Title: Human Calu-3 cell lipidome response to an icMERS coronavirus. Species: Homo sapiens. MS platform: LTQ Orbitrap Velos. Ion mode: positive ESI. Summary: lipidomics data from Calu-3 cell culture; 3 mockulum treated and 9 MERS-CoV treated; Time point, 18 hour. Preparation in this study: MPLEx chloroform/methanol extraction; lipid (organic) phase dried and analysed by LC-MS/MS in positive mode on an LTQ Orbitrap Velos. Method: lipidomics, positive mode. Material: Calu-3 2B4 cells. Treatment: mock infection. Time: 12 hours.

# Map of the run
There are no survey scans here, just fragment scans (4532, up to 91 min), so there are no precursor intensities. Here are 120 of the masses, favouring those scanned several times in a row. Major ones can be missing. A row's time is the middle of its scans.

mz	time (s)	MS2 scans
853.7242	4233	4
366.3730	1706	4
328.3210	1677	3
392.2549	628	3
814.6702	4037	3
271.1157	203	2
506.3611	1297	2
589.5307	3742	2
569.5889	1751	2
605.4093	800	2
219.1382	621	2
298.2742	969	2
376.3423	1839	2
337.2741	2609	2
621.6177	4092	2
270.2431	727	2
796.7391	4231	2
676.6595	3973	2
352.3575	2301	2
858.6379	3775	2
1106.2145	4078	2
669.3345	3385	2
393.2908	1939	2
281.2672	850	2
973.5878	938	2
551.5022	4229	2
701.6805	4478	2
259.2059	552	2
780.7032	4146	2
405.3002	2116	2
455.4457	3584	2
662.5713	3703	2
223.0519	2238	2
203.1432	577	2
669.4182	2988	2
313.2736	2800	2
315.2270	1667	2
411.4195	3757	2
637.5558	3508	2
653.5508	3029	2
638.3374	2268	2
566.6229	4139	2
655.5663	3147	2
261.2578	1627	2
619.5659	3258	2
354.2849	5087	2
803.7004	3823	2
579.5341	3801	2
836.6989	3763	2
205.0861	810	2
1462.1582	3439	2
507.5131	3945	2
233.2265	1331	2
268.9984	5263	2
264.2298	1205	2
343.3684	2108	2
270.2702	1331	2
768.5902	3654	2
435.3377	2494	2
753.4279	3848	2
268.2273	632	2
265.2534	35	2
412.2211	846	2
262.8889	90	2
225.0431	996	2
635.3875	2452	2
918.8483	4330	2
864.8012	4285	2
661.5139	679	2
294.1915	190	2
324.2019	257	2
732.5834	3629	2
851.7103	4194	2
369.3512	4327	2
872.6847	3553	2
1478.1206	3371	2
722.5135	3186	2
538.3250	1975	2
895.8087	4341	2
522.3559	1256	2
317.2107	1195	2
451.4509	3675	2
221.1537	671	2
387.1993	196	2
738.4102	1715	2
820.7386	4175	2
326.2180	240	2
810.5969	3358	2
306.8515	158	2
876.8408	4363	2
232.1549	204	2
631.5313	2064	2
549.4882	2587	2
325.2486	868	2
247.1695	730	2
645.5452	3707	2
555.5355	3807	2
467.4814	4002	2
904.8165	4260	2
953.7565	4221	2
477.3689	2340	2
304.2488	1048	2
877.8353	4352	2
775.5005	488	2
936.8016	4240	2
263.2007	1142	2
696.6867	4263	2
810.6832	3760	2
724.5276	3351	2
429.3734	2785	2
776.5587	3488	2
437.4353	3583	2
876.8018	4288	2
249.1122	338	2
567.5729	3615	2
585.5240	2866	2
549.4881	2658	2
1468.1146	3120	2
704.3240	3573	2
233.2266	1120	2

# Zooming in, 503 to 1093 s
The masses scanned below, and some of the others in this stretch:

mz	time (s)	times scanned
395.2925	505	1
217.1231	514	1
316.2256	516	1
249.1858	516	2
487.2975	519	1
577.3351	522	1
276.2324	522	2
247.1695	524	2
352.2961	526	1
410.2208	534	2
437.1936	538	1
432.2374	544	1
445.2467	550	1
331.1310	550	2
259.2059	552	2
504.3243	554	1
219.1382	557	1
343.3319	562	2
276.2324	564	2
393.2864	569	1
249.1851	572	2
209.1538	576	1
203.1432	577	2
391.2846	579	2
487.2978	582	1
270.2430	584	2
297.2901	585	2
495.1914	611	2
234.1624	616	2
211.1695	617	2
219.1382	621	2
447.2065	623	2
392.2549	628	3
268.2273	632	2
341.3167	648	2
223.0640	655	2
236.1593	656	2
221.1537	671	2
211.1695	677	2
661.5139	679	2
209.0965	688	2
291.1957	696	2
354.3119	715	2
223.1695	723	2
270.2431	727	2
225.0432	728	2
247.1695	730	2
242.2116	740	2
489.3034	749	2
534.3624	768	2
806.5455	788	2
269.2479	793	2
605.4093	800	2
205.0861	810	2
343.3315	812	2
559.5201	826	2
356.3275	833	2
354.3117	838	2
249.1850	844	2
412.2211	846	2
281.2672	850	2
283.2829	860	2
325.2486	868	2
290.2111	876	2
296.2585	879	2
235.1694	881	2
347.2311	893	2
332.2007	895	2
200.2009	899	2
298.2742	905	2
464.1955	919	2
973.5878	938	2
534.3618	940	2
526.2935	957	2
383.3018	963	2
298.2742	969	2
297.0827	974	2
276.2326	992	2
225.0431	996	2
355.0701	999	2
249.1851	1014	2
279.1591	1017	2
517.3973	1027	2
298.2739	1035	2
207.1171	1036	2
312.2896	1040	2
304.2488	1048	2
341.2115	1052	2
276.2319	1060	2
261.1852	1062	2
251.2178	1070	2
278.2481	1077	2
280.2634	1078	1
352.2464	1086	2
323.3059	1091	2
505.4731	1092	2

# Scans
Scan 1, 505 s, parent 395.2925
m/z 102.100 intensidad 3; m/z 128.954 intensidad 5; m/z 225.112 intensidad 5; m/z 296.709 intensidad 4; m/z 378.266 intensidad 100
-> Tentative composition C23H35N6+. A better scan would help confirm this. (p = 0.75).
Fragment ions:
  378.266 C23H32N5+

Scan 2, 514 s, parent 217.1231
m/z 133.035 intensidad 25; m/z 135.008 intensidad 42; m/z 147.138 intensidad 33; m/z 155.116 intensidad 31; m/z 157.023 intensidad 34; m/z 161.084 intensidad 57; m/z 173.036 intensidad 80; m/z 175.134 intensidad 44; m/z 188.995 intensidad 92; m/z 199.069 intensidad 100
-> Tentative composition C14H17O2+. A better scan would help confirm this. Some main peaks are unassigned, so the spectrum may be mixed.

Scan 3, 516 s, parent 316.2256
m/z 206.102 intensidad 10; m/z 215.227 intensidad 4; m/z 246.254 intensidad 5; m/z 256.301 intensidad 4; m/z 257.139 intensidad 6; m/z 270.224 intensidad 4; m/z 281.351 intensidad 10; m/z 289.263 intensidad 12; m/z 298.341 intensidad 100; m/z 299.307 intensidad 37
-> Tentative composition C18H31NNaO2+. Another ion of the same compound would help confirm this.

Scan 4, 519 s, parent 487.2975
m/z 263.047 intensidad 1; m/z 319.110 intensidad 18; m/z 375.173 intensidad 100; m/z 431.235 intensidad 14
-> [M+H]+ of C29H43O4P; best candidate, uncertain: CC(C)(C)c1cc2c(c(C(C)(C)C)c1)OP(=O)(O)Oc1c(cc(C(C)(C)C)cc1C(C)(C)C)C2. (p = 0.54). Class: Organic phosphoric acids and derivatives.
Fragment ions:
  431.235 C25H36O4P+
  375.173 C21H28O4P+
  319.110 C17H20O4P+
Chance of each structure for C29H43O4P [M+H]+:
  CC(C)(C)c1cc2c(c(C(C)(C)C)c1)OP(=O)(O)Oc1c(cc(C(C)(C)C)cc1C(C)(C)C)C2, p=54%
  CC(C)(C)c1ccc2c(C(C)(C)C)c1Cc1c(C(C)(C)C)ccc(c1C(C)(C)C)OP(=O)(O)O2, p=4%
  COP1(=O)Oc2c(cc(C(C)(C)C)cc2C(C)(C)C)-c2cc(C(C)(C)C)cc(C(C)(C)C)c2O1, p=4%
  CC(C)(C)c1cc2c(c(C(C)(C)C)c1)Cc1c(cc(C(C)(C)C)cc1C(C)(C)C)OP(=O)(O)O2, p=4%
  something else, p=34%

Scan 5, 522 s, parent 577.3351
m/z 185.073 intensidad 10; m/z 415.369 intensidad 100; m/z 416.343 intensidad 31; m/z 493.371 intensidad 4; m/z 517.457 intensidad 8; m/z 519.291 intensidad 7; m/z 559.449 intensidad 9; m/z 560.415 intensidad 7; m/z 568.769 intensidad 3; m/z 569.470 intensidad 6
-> The ion is C30H50NaO9+. A better scan would help confirm this.

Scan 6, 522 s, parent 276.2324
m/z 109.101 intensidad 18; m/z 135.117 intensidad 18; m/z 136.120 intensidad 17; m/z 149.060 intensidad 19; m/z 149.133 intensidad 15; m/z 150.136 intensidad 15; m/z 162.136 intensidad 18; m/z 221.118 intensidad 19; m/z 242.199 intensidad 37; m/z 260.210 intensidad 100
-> The ion is C18H30NO+. A better scan would help confirm this. Some main peaks are unassigned, so the spectrum may be mixed.

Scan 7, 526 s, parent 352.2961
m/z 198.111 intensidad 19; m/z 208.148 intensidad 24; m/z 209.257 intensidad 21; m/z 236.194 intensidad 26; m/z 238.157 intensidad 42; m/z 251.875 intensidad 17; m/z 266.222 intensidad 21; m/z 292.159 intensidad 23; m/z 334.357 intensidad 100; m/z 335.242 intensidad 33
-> Tentative composition C20H38N3O2+. A better scan would help confirm this. Some main peaks are unassigned, so the spectrum may be mixed.

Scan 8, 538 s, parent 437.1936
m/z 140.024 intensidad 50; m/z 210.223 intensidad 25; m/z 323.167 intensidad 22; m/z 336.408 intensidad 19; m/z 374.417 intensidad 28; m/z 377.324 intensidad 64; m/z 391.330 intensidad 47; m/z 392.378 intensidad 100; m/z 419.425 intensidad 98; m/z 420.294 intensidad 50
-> Tentative composition C24H30NaO6+.

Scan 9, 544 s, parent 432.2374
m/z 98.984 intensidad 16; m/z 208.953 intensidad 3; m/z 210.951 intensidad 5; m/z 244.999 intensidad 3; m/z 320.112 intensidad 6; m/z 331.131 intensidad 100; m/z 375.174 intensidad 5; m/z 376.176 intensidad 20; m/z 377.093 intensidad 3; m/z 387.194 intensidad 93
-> Tentative composition C24H34NO6+. Another ion of the same compound would help confirm this. Some main peaks are unassigned, so the spectrum may be mixed.

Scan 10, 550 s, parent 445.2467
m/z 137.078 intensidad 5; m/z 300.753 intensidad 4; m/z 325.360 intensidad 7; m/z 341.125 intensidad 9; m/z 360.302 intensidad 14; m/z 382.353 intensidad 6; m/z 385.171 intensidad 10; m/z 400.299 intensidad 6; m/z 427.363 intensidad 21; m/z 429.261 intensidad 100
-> Reads as siloxane background ion. A better scan would help confirm this. (p = 0.93)

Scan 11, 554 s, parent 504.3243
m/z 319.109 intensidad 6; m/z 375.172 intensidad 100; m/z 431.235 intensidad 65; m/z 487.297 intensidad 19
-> Tentative composition C29H47NO4P+. (p = 0.59).
Fragment ions:
  487.297 C29H44O4P+
  431.235 C25H36O4P+
  375.172 C21H28O4P+
  319.109 C17H20O4P+
Chance of each structure for C29H43O4P [M+NH4]+:
  CC(C)(C)c1cc2c(c(C(C)(C)C)c1)OP(=O)(O)Oc1c(cc(C(C)(C)C)cc1C(C)(C)C)C2, p=47%
  something else, p=53%

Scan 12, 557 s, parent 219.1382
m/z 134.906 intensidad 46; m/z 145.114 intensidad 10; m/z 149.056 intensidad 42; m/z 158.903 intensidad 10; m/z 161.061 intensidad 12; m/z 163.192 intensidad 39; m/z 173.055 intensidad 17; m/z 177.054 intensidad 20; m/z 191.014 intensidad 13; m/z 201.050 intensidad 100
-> The ion is C14H19O2+. A better scan would help confirm this. Some main peaks are unassigned, so the spectrum may be mixed.

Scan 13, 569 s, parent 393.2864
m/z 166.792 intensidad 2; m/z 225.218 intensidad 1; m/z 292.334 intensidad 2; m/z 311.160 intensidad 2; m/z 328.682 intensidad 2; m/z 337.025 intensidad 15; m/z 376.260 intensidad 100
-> Tentative composition C21H37N4O3+. (p = 0.80).
Fragment ions:
  376.260 C21H34N3O3+

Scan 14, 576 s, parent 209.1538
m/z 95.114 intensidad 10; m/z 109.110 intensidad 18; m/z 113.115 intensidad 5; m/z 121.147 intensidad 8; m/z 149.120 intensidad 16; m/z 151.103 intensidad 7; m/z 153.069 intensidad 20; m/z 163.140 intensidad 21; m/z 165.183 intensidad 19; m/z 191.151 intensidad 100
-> The ion is C13H21O2+. A better scan would help confirm this. Some main peaks are unassigned, so the spectrum may be mixed.

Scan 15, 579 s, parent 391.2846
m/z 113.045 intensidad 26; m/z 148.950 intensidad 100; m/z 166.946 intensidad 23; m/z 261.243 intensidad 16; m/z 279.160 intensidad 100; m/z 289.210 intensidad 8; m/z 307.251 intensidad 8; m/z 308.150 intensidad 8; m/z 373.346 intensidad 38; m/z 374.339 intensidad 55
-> Likely formula C24H38O4 ([M+H]+, ion C24H39O4+). Some main peaks are unassigned, so the spectrum may be mixed.

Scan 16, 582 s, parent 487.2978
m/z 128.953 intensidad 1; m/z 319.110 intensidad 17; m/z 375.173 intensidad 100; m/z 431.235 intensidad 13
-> [M+H]+ of C29H43O4P; best candidate, uncertain: CC(C)(C)c1cc2c(c(C(C)(C)C)c1)OP(=O)(O)Oc1c(cc(C(C)(C)C)cc1C(C)(C)C)C2. (p = 0.53). Class: Organic phosphoric acids and derivatives.
Fragment ions:
  431.235 C25H36O4P+
  375.173 C21H28O4P+
  319.110 C17H20O4P+
Chance of each structure for C29H43O4P [M+H]+:
  CC(C)(C)c1cc2c(c(C(C)(C)C)c1)OP(=O)(O)Oc1c(cc(C(C)(C)C)cc1C(C)(C)C)C2, p=53%
  CC(C)(C)c1ccc2c(C(C)(C)C)c1Cc1c(C(C)(C)C)ccc(c1C(C)(C)C)OP(=O)(O)O2, p=4%
  COP1(=O)Oc2c(cc(C(C)(C)C)cc2C(C)(C)C)-c2cc(C(C)(C)C)cc(C(C)(C)C)c2O1, p=4%
  CC(C)(C)c1cc2c(c(C(C)(C)C)c1)Cc1c(cc(C(C)(C)C)cc1C(C)(C)C)OP(=O)(O)O2, p=4%
  something else, p=35%

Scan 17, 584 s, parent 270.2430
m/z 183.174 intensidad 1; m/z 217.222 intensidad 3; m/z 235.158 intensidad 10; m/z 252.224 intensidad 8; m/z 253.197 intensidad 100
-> The ion is C16H32NO2+. Some main peaks are unassigned, so the spectrum may be mixed.

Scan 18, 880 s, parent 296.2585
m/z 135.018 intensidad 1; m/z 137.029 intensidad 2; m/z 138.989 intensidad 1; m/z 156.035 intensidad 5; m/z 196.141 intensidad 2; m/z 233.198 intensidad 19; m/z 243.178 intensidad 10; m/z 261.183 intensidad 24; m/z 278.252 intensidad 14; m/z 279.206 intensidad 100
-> The ion is C18H34NO2+. A better scan would help confirm this. Some main peaks are unassigned, so the spectrum may be mixed.

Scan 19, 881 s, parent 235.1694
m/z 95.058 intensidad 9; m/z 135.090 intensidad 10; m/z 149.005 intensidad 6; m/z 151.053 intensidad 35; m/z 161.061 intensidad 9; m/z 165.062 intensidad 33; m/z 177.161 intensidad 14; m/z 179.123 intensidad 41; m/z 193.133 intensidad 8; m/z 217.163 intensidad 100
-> Tentative composition C15H23O2+. Some main peaks are unassigned, so the spectrum may be mixed.

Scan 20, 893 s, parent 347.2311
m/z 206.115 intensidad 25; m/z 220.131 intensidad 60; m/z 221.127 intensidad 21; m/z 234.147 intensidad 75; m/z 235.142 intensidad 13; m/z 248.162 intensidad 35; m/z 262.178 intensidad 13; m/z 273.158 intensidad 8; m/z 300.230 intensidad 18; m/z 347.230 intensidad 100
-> Tentative composition C18H32N2NaO3+. (p = 0.56).
Fragment ions:
  347.230 C18H32N2NaO3+ (precursor)
  273.158 C14H22N2NaO2+
  262.178 C14H25NNaO2+
  248.162 C13H23NNaO2+
  235.142 C11H20N2NaO2+
  234.147 C12H21NNaO2+
  221.127 C10H18N2NaO2+
  220.131 C11H19NNaO2+
  206.115 C10H17NNaO2+

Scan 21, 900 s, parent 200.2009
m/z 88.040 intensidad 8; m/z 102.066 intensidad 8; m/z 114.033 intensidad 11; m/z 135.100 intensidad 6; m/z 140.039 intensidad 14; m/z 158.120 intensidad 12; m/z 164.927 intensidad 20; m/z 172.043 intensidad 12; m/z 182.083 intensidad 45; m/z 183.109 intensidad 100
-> Tentative composition C12H26NO+. Some main peaks are unassigned, so the spectrum may be mixed.

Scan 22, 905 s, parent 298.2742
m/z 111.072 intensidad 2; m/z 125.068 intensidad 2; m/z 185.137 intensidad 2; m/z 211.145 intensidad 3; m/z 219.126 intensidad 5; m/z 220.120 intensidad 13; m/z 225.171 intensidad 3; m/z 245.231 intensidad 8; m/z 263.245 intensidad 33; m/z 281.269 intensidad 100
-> Tentative composition C18H36NO2+.

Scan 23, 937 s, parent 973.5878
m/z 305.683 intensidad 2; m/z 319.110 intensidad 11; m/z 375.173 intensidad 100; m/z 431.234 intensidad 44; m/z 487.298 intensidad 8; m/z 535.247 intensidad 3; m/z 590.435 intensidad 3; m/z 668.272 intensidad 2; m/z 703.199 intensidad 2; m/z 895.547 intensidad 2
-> Tentative composition C58H87O8P2+. (p = 0.83).
Fragment ions:
  487.298 C29H44O4P+
  375.173 C21H28O4P+
  319.110 C17H20O4P+

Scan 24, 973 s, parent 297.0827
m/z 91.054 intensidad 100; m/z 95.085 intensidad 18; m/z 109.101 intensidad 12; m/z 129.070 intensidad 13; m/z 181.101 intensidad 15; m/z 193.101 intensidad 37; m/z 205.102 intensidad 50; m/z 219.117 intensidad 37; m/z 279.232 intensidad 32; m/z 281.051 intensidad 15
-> By mass alone: 129.070 C10H9+, 95.085 C7H11+, 91.054 C7H7+. No confident formula. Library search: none.

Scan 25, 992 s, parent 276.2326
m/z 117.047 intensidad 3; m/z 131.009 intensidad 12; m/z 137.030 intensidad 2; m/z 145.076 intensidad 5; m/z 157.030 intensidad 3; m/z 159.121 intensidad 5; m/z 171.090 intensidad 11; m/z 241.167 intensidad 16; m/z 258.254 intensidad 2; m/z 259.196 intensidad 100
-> The ion is C18H30NO+. A better scan would help confirm this. Some main peaks are unassigned, so the spectrum may be mixed.

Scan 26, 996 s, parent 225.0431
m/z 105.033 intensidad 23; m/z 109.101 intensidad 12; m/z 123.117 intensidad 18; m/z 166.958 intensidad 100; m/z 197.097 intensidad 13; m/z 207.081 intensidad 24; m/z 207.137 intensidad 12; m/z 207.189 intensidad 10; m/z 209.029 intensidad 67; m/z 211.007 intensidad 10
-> No confident formula. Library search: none.

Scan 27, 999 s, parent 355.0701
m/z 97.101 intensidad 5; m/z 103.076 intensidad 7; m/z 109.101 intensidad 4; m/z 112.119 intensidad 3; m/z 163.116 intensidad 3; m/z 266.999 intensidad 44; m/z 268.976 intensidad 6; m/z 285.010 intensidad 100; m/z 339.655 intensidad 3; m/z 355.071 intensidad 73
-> Reads as siloxane background ion. (p = 0.95)

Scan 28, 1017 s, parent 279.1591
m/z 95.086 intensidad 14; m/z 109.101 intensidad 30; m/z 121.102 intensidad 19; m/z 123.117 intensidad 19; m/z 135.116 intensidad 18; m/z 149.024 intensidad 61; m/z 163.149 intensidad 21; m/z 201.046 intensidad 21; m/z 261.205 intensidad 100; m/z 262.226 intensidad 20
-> Likely formula C16H22O4 ([M+H]+, ion C16H23O4+).

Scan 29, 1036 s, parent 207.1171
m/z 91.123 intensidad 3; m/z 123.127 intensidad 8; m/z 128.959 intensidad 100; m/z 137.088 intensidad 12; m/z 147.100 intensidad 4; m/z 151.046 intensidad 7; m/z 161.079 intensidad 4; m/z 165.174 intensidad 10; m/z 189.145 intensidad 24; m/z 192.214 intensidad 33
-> The ion is C16H15+. A better scan would help confirm this. Some main peaks are unassigned, so the spectrum may be mixed.

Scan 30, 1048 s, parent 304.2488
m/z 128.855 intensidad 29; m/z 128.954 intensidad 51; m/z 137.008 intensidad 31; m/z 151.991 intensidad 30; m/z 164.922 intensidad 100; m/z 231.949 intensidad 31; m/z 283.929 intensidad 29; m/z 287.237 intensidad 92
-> Tentative composition C16H34NO4+. A better scan would help confirm this.

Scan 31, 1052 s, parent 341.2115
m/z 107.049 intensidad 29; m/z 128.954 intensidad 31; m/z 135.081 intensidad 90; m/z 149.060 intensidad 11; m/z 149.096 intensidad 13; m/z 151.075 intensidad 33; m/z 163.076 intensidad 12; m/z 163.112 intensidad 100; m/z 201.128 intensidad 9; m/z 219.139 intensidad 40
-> Likely formula C22H28O3 ([M+H]+, ion C22H29O3+). (p = 0.86).
Fragment ions:
  219.139 C14H19O2+
  201.128 C14H17O+
  163.112 C11H15O+
  163.076 C10H11O2+
  151.075 C9H11O2+
  149.096 C10H13O+
  149.060 C9H9O2+
  135.081 C9H11O+
  107.049 C7H7O+

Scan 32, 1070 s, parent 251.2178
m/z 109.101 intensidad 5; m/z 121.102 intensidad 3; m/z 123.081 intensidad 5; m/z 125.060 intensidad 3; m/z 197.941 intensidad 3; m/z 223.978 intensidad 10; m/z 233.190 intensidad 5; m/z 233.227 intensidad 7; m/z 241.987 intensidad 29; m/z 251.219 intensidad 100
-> No confident formula. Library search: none.

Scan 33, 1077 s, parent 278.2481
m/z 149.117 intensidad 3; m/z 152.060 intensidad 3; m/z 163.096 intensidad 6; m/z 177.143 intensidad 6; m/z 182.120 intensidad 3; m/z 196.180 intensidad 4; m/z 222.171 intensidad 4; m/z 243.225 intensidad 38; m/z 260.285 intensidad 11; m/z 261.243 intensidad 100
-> Tentative composition C18H32NO+. A better scan would help confirm this.

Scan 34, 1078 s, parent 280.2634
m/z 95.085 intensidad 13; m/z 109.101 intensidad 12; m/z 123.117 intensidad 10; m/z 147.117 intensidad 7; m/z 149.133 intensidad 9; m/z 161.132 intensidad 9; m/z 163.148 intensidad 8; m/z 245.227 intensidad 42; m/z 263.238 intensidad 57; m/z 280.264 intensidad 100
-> Probably FA 18:2 amide, C18H33NO, as [M+H]+. (p = 0.78).
Fragment ions:
  280.264 C18H34NO+ (precursor)
  263.238 C18H31O+
  245.227 C18H29+
  163.148 C12H19+
  149.133 C11H17+
  147.117 C11H15+
  123.117 C9H15+
  109.101 C8H13+
  95.085 C7H11+

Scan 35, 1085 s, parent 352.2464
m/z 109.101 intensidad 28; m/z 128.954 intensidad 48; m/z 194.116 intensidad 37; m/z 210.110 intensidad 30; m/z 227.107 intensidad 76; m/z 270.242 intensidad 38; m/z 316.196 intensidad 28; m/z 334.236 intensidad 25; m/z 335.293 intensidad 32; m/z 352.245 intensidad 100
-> Tentative composition C18H35NNaO4+. A better scan would help confirm this.

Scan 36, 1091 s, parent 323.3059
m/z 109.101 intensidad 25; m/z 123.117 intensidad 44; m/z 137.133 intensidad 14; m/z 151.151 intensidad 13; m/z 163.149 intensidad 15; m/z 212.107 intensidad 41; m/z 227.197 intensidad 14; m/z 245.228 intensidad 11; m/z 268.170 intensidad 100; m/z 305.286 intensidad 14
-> Tentative composition C20H39N2O+. A better scan would help confirm this.

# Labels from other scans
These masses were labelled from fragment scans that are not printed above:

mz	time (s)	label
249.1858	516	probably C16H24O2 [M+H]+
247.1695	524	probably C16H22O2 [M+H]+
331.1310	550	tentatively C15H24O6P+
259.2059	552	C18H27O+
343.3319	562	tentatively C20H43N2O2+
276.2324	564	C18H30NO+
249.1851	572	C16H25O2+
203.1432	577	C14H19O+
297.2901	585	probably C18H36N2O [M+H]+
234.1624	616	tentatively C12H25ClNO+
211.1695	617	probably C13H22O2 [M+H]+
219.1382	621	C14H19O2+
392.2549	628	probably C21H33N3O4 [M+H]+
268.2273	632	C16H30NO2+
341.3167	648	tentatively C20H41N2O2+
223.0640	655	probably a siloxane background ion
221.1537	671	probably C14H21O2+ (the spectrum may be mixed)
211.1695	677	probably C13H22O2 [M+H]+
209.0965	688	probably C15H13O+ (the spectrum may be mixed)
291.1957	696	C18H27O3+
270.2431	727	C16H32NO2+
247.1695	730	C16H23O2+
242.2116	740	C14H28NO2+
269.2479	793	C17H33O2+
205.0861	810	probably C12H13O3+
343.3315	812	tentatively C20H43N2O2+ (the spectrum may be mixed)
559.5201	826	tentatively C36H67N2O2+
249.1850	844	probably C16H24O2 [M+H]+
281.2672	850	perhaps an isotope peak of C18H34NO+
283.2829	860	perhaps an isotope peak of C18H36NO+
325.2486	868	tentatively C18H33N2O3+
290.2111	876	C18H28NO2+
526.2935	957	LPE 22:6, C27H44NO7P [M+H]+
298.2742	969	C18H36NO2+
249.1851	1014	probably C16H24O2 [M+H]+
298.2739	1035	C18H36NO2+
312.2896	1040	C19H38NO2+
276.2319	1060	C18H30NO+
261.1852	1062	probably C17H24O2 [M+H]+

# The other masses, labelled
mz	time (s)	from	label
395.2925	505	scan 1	tentatively C23H35N6+
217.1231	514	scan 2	tentatively C14H17O2+ (the spectrum may be mixed)
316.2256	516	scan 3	tentatively C18H31NNaO2+
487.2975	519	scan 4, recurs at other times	tentatively CC(C)(C)c1cc2c(c(C(C)(C)C)c1)OP(=O)(O)Oc1c(cc(C(C)(C)C)cc1C(C)(C)C)C2, C29H43O4P [M+H]+, usually a lab contaminant (perhaps background, or a peak's tail)
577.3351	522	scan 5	probably C30H50NaO9+
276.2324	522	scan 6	probably C18H30NO+ (the spectrum may be mixed)
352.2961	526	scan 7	tentatively C20H38N3O2+ (the spectrum may be mixed)
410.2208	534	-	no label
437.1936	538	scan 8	tentatively C24H30NaO6+
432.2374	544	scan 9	tentatively C24H34NO6+ (the spectrum may be mixed)
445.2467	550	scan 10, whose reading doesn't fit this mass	no label
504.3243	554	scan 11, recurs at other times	tentatively C29H47NO4P+ (perhaps background, or a peak's tail)
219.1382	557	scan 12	probably C14H19O2+ (the spectrum may be mixed)
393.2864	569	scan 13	tentatively C21H37N4O3+
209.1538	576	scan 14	probably C13H21O2+ (the spectrum may be mixed)
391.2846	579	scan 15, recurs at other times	probably C24H38O4 [M+H]+ (the spectrum may be mixed) (perhaps background, or a peak's tail)
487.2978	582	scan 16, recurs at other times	tentatively CC(C)(C)c1cc2c(c(C(C)(C)C)c1)OP(=O)(O)Oc1c(cc(C(C)(C)C)cc1C(C)(C)C)C2, C29H43O4P [M+H]+, usually a lab contaminant (perhaps background, or a peak's tail)
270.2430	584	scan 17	probably C16H32NO2+ (the spectrum may be mixed)
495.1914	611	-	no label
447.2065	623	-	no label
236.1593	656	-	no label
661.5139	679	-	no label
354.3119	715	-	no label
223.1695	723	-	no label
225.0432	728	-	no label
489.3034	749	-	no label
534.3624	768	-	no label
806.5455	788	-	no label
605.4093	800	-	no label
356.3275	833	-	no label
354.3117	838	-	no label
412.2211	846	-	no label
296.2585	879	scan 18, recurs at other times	probably C18H34NO2+ (the spectrum may be mixed) (perhaps background, or a peak's tail)
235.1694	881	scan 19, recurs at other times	tentatively C15H23O2+ (the spectrum may be mixed) (perhaps background, or a peak's tail)
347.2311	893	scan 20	tentatively C18H32N2NaO3+
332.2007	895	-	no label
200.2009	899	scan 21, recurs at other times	tentatively C12H26NO+ (the spectrum may be mixed) (perhaps background, or a peak's tail)
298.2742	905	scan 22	tentatively C18H36NO2+
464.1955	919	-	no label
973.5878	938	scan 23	tentatively C58H87O8P2+
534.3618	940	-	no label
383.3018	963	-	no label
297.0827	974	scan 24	no label
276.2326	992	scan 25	probably C18H30NO+ (the spectrum may be mixed)
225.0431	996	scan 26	no label
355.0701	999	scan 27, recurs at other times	probably a siloxane background ion (perhaps background, or a peak's tail)
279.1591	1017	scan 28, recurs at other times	probably C16H22O4 [M+H]+ (perhaps background, or a peak's tail)
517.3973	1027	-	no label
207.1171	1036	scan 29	probably C16H15+ (the spectrum may be mixed)
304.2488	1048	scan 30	tentatively C16H34NO4+
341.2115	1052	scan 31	probably C22H28O3 [M+H]+
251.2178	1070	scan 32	no label
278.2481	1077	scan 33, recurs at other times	tentatively C18H32NO+ (perhaps background, or a peak's tail)
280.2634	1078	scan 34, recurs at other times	likely FA 18:2 amide, C18H33NO [M+H]+ (perhaps background, or a peak's tail)
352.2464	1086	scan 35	tentatively C18H35NNaO4+
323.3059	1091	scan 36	tentatively C20H39N2O+
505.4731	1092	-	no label